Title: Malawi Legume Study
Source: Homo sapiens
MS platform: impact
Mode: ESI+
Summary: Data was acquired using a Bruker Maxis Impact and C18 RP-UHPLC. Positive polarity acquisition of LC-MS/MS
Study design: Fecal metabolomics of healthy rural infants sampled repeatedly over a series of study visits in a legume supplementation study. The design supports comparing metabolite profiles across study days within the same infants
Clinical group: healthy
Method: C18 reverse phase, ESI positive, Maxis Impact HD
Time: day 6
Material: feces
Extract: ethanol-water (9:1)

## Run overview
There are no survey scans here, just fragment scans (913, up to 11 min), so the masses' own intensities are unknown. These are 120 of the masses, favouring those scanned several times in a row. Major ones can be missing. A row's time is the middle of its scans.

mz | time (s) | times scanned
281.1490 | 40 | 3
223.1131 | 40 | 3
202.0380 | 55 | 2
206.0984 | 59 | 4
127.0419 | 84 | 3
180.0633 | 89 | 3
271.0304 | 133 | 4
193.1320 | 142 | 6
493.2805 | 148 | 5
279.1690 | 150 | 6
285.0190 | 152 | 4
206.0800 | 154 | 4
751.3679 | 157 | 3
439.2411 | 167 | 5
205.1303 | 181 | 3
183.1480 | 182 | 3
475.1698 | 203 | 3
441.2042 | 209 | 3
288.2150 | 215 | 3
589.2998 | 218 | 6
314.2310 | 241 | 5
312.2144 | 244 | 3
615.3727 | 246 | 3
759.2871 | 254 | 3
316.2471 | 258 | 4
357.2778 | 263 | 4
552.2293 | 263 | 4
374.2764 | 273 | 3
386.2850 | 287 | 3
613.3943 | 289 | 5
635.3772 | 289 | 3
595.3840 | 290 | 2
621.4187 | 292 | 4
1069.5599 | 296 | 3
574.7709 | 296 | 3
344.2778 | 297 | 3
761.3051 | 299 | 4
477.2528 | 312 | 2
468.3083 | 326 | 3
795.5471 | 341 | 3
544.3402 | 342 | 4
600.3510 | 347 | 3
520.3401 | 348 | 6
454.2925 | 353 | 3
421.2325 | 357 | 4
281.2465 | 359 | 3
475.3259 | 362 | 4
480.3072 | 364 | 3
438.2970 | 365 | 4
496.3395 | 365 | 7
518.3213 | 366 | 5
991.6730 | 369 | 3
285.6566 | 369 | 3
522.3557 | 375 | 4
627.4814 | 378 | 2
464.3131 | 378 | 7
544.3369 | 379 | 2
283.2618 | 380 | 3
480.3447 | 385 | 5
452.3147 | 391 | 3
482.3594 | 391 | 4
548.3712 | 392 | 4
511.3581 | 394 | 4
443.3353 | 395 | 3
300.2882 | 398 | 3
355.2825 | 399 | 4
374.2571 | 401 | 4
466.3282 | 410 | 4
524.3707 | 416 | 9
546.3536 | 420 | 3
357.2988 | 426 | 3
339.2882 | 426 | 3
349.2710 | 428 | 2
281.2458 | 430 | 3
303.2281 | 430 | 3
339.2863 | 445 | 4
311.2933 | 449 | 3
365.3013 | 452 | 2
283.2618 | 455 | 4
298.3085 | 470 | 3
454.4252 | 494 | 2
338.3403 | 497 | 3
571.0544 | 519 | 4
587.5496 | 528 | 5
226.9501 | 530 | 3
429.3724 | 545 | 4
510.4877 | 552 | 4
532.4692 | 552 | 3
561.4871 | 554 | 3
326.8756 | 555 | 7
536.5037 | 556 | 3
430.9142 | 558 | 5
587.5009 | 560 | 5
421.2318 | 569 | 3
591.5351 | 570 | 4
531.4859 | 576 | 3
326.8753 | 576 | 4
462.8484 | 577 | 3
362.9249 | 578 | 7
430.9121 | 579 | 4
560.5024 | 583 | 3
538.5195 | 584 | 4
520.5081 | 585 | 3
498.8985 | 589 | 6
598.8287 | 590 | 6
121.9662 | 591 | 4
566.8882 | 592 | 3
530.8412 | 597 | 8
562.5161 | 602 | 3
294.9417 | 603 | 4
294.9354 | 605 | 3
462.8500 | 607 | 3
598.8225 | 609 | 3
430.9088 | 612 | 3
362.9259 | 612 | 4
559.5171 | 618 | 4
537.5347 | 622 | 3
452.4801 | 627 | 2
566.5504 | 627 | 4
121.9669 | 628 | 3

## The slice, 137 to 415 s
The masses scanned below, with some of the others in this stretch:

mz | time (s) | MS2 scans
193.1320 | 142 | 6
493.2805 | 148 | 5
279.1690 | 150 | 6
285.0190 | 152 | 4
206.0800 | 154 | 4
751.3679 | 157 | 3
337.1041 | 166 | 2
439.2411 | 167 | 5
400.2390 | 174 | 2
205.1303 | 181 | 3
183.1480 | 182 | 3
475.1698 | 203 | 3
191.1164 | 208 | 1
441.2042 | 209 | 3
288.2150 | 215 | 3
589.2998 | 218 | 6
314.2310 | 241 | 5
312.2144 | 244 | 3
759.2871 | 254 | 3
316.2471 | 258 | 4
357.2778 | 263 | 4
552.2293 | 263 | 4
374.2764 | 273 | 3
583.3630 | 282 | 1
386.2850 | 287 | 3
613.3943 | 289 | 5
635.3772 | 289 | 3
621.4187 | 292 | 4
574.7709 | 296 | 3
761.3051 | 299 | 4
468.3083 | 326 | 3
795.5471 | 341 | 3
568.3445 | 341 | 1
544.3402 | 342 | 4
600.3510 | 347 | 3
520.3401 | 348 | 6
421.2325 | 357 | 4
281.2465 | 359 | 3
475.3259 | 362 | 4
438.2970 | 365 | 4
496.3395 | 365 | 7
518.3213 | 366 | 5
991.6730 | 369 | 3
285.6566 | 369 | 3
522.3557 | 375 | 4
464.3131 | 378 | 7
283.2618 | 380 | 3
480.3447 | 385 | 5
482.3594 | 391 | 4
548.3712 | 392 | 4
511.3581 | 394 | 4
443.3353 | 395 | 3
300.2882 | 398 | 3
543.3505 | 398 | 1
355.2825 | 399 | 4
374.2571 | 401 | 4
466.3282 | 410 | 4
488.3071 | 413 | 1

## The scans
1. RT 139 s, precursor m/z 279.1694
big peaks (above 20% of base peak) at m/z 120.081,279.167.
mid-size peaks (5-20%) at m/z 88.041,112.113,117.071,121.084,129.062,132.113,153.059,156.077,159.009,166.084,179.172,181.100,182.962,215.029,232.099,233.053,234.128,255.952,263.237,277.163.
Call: Peaks explained: 181.100 C14H13+, 166.084 C9H12NO2+, 120.081 C8H10N+, 112.113 C7H14N+. Ion C15H23N2O3+, likely [M+H]+ of C15H22N2O3; structure open. Class: Carboxylic acids and derivatives.

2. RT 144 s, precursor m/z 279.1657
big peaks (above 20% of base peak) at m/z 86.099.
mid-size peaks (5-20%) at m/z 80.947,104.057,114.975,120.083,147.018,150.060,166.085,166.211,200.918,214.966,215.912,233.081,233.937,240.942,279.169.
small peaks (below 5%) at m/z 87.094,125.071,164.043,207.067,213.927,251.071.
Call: The ion is C15H23N2O3+. A better scan would help confirm this. Much of the strong signal is not assigned to this ion.

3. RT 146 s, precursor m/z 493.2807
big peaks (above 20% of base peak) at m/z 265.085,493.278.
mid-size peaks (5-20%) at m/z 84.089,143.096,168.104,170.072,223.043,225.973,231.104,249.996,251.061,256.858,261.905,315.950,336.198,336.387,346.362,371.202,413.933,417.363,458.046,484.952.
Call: The ion is C28H37N4O4+. A better scan would help confirm this.

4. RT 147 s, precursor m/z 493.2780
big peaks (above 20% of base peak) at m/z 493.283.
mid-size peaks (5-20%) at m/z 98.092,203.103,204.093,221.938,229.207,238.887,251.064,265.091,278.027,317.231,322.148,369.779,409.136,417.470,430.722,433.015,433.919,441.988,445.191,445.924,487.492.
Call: The ion is C28H37N4O4+. A better scan would help confirm this.

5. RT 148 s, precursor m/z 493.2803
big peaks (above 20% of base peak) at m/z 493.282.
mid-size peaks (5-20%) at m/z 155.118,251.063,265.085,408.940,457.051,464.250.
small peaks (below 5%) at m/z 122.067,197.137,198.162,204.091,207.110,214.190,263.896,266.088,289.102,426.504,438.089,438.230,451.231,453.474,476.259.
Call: Mass differences fit C3H6 to 451.231. The ion is C28H37N4O4+. A better scan would help confirm this.

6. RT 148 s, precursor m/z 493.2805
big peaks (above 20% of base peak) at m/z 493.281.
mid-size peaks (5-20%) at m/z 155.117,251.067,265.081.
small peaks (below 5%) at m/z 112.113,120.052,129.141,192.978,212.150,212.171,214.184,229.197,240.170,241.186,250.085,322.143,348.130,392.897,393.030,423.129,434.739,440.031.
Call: Tentatively O=C1C2c3cc(ccc3OC2c2ccc(O)cc2)C2CC(O)=NCCCN1CCCCNCCCN2 or a related isomer (C28H36N4O4, [M+H]+). A better scan would help confirm this.
Possible structures for C28H36N4O4 [M+H]+ (probability):
  O=C1C2c3cc(ccc3OC2c2ccc(O)cc2)C2CC(O)=NCCCN1CCCCNCCCN2 (0.38)
  O=C1CC2NCCCNCCCCN(CCCN1)C(=O)C1c3c(cccc32)OC1c1ccc(O)cc1 (0.11)
  O=C1CC2NCCCNCCCCN(CCCN1)C(=O)C=Cc1ccc(O)c(c1)Oc1ccc2cc1 (0.05)
  other (0.46)

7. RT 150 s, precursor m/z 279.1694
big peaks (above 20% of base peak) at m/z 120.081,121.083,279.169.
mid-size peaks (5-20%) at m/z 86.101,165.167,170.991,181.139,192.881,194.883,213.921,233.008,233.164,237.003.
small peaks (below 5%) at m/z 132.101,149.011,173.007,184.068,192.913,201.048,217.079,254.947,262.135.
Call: Tentatively Phenylalanylisoleucine, CCC(C)C(NC(=O)C(N)Cc1ccccc1)C(=O)O or a related isomer (C15H22N2O3, [M+H]+). Class: Carboxylic acids and derivatives.
Possible structures for C15H22N2O3 [M+H]+ (probability):
  Phenylalanylisoleucine, CCC(C)C(NC(=O)C(N)Cc1ccccc1)C(=O)O (0.13)
  other (0.87)

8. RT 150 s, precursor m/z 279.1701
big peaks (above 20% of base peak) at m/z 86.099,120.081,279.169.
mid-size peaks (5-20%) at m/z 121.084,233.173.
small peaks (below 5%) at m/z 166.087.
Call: Tentatively H-Leu-Phe-OH, CC(C)CC(N)C(=O)NC(Cc1ccccc1)C(=O)O or a related isomer (C15H22N2O3, [M+H]+). A better scan would help confirm this.
Possible structures for C15H22N2O3 [M+H]+ (probability):
  H-Leu-Phe-OH, CC(C)CC(N)C(=O)NC(Cc1ccccc1)C(=O)O (0.19)
  H-Ile-Phe, CCC(C)C(N)C(=O)NC(Cc1ccccc1)C(=O)O (0.05)
  other (0.76)

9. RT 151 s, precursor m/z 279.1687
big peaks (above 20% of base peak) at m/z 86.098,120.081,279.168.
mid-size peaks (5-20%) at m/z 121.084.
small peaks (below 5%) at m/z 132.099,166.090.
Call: Tentatively H-Phe-Leu-OH, CC(C)CC(NC(=O)C(N)Cc1ccccc1)C(=O)O or a related isomer (C15H22N2O3, [M+H]+).

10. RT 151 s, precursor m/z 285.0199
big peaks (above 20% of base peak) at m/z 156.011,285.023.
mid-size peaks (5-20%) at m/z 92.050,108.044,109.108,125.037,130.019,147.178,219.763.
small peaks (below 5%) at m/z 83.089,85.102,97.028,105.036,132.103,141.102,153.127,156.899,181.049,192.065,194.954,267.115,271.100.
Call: Fragments: 156.011 C6H6NO2S+, 108.044 C6H6NO+, 92.050 C6H6N+. Tentatively Sulfaclozine, Nc1ccc(S(=O)(=O)Nc2cncc(Cl)n2)cc1 (C10H9ClN4O2S, [M+H]+).
Possible structures for C10H9ClN4O2S [M+H]+ (probability):
  Sulfaclozine, Nc1ccc(S(=O)(=O)Nc2cncc(Cl)n2)cc1 (0.58)
  Sulfachloropyridazine, Nc1ccc(S(=O)(=O)Nc2ccc(Cl)nn2)cc1 (0.34)
  sulfachlorpyrazine, Nc1ccc(S(=O)(=O)Nc2cnc(Cl)cn2)cc1 (0.04)
  other (0.04)

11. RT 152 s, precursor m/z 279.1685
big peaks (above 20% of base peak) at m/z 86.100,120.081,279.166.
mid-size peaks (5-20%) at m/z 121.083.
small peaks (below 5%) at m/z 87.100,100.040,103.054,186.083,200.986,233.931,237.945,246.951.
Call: Tentatively H-Leu-Phe-OH, CC(C)CC(N)C(=O)NC(Cc1ccccc1)C(=O)O or a related isomer (C15H22N2O3, [M+H]+). A better scan would help confirm this.
Possible structures for C15H22N2O3 [M+H]+ (probability):
  H-Leu-Phe-OH, CC(C)CC(N)C(=O)NC(Cc1ccccc1)C(=O)O (0.19)
  H-Ile-Phe, CCC(C)C(N)C(=O)NC(Cc1ccccc1)C(=O)O (0.05)
  other (0.76)

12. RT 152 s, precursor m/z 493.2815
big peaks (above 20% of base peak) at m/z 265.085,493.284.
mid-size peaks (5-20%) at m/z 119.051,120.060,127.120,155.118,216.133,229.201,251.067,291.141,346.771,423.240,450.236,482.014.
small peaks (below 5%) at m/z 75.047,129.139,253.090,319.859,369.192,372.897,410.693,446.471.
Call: Tentatively O=C1C2c3cc(ccc3OC2c2ccc(O)cc2)C2CC(O)=NCCCN1CCCCNCCCN2 or a related isomer (C28H36N4O4, [M+H]+). A better scan would help confirm this.
Possible structures for C28H36N4O4 [M+H]+ (probability):
  O=C1C2c3cc(ccc3OC2c2ccc(O)cc2)C2CC(O)=NCCCN1CCCCNCCCN2 (0.34)
  O=C1CC2NCCCNCCCCN(CCCN1)C(=O)C1c3c(cccc32)OC1c1ccc(O)cc1 (0.10)
  O=C1CC2NCCCNCCCCN(CCCN1)C(=O)C=Cc1ccc(O)c(c1)Oc1ccc2cc1 (0.05)
  other (0.51)

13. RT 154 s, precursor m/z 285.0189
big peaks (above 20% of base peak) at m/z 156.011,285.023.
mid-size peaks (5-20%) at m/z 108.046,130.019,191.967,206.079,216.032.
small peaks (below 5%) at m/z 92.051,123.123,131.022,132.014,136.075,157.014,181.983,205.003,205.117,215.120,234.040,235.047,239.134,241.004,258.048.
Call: Tentatively Sulfaclozine, Nc1ccc(S(=O)(=O)Nc2cncc(Cl)n2)cc1 (C10H9ClN4O2S, [M+H]+).
Possible structures for C10H9ClN4O2S [M+H]+ (probability):
  Sulfaclozine, Nc1ccc(S(=O)(=O)Nc2cncc(Cl)n2)cc1 (0.58)
  Sulfachloropyridazine, Nc1ccc(S(=O)(=O)Nc2ccc(Cl)nn2)cc1 (0.33)
  sulfachlorpyrazine, Nc1ccc(S(=O)(=O)Nc2cnc(Cl)cn2)cc1 (0.04)
  other (0.05)

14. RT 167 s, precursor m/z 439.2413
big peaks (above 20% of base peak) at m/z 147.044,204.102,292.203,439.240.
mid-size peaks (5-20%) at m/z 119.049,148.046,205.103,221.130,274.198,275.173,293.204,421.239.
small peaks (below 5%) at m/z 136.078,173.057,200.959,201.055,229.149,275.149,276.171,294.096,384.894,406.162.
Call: Formula candidates: C22H35N2O7+, score 0.12.

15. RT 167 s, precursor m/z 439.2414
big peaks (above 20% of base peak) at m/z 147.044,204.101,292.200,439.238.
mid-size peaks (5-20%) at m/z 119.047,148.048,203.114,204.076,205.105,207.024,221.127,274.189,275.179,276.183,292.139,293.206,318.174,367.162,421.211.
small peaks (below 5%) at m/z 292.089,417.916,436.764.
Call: Formula candidates: C22H35N2O7+, score 0.22.

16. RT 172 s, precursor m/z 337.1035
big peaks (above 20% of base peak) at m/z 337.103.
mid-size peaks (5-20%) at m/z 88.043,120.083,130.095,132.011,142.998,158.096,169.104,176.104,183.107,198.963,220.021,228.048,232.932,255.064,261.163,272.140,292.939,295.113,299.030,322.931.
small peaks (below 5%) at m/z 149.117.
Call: The ion is C18H18NaO5+. Another ion of the same compound would help confirm this.

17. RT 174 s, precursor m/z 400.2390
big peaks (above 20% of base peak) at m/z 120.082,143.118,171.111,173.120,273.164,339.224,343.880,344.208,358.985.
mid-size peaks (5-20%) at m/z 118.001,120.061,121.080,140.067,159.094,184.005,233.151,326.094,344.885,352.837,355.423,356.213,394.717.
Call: No annotation.

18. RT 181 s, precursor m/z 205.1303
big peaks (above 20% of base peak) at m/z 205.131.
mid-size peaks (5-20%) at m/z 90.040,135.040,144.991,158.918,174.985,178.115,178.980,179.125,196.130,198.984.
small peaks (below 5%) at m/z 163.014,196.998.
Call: The ion is C10H18N2NaO+. A better scan would help confirm this.

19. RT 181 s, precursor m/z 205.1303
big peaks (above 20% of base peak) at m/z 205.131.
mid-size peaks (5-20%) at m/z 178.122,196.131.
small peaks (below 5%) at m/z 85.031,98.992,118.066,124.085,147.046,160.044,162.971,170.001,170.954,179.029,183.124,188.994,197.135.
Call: The ion is C10H18N2NaO+. A better scan would help confirm this.

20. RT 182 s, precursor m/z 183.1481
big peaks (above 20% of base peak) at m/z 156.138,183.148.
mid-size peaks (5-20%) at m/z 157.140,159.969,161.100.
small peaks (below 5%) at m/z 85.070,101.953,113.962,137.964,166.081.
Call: Mass differences fit HCN to 156.138. Ion C10H19N2O+, likely [M+H]+ of C10H18N2O; structure open. A better scan would help confirm this.

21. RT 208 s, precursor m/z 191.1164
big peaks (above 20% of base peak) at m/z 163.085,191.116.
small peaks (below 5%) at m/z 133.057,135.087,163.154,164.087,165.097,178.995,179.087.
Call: Mass differences fit C2H4 to 163.085. Formula candidates: C11H15N2O+, score 0.36.

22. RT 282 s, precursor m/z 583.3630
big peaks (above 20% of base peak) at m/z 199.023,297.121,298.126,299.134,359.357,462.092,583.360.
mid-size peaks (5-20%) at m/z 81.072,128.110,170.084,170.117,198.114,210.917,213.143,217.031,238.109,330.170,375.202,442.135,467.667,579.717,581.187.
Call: Ion formula probably C33H52NaO7+. Another ion of the same compound would help confirm this.

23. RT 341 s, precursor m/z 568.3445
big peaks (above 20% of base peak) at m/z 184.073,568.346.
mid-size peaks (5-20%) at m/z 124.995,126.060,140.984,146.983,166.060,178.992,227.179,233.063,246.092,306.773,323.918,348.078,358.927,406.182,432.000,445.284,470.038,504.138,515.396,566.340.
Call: Ion formula probably C30H51NO7P+. A better scan would help confirm this.

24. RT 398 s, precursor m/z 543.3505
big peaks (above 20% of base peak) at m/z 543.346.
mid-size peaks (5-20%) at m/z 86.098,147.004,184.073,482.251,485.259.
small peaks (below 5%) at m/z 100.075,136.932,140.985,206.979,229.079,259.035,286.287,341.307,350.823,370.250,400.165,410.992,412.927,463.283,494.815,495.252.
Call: Fragments with one fitting formula: 86.098 C5H12N+.

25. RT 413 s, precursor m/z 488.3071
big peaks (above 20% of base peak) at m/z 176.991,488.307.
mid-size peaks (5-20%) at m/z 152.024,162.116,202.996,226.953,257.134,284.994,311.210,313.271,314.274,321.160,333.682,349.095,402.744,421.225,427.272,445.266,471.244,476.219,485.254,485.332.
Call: The ion is C23H48NNaO6P+. A better scan would help confirm this.

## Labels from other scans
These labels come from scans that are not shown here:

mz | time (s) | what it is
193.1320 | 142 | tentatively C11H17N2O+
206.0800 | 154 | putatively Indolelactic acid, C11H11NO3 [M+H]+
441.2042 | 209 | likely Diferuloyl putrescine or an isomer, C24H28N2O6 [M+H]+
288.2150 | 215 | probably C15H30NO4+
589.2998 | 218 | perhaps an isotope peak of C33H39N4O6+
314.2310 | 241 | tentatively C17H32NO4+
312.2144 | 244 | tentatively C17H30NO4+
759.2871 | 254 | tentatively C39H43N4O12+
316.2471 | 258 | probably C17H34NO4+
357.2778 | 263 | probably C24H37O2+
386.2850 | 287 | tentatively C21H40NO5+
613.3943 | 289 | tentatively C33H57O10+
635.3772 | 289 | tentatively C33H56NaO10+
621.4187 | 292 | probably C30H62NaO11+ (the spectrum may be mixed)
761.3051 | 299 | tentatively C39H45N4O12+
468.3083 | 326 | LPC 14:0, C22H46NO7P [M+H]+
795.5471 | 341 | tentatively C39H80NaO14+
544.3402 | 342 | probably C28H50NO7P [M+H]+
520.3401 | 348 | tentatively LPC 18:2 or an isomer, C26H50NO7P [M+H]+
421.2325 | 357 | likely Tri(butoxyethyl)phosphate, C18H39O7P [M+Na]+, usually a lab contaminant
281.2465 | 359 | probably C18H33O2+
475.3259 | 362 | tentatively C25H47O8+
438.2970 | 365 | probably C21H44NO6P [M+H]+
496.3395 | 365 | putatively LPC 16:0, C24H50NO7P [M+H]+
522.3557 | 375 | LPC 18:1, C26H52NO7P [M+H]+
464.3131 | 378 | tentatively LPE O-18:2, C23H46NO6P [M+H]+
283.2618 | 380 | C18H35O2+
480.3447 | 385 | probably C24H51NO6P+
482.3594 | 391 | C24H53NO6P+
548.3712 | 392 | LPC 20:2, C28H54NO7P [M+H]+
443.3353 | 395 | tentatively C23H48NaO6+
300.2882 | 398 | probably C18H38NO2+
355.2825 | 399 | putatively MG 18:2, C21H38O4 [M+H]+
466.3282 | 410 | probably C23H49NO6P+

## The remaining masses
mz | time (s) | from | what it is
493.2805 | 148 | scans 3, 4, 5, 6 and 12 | tentatively O=C1C2c3cc(ccc3OC2c2ccc(O)cc2)C2CC(O)=NCCCN1CCCCNCCCN2 or an isomer, C28H36N4O4 [M+H]+
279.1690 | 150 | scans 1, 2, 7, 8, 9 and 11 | tentatively Phenylalanylisoleucine or an isomer, C15H22N2O3 [M+H]+
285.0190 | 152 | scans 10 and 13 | tentatively Sulfaclozine, C10H9ClN4O2S [M+H]+, often an added standard
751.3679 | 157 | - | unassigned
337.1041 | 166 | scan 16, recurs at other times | probably C18H18NaO5+ (perhaps background, or a peak's tail)
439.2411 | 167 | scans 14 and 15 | unassigned
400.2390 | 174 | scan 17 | unassigned
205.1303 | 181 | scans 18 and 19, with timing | probably [M+Na]+ of the molecule that gives 183.1480 (C10H18N2O)
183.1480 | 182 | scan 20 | probably C10H18N2O [M+H]+
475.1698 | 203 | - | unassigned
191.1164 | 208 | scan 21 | unassigned
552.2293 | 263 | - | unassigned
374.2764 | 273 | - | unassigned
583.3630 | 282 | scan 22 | tentatively C33H52NaO7+
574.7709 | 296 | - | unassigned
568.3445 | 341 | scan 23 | tentatively C30H51NO7P+
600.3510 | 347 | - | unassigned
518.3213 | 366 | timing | probably [M+Na]+ of the molecule that gives 496.3395 (putatively LPC 16:0)
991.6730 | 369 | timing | probably [2M+H]+ of the molecule that gives 496.3395 (putatively LPC 16:0)
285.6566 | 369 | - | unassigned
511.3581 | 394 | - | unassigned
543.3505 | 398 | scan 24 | unassigned
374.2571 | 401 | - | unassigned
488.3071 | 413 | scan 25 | probably C23H48NNaO6P+

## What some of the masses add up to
- At 182 s, 2 masses probably come from one molecule, C10H18N2O: 183.1480 [M+H]+ and 205.1303 [M+Na]+.
- At 365 s, 3 masses probably come from one molecule, putatively LPC 16:0 (C24H50NO7P): 496.3395 [M+H]+, 518.3213 [M+Na]+ and 991.6730 [2M+H]+.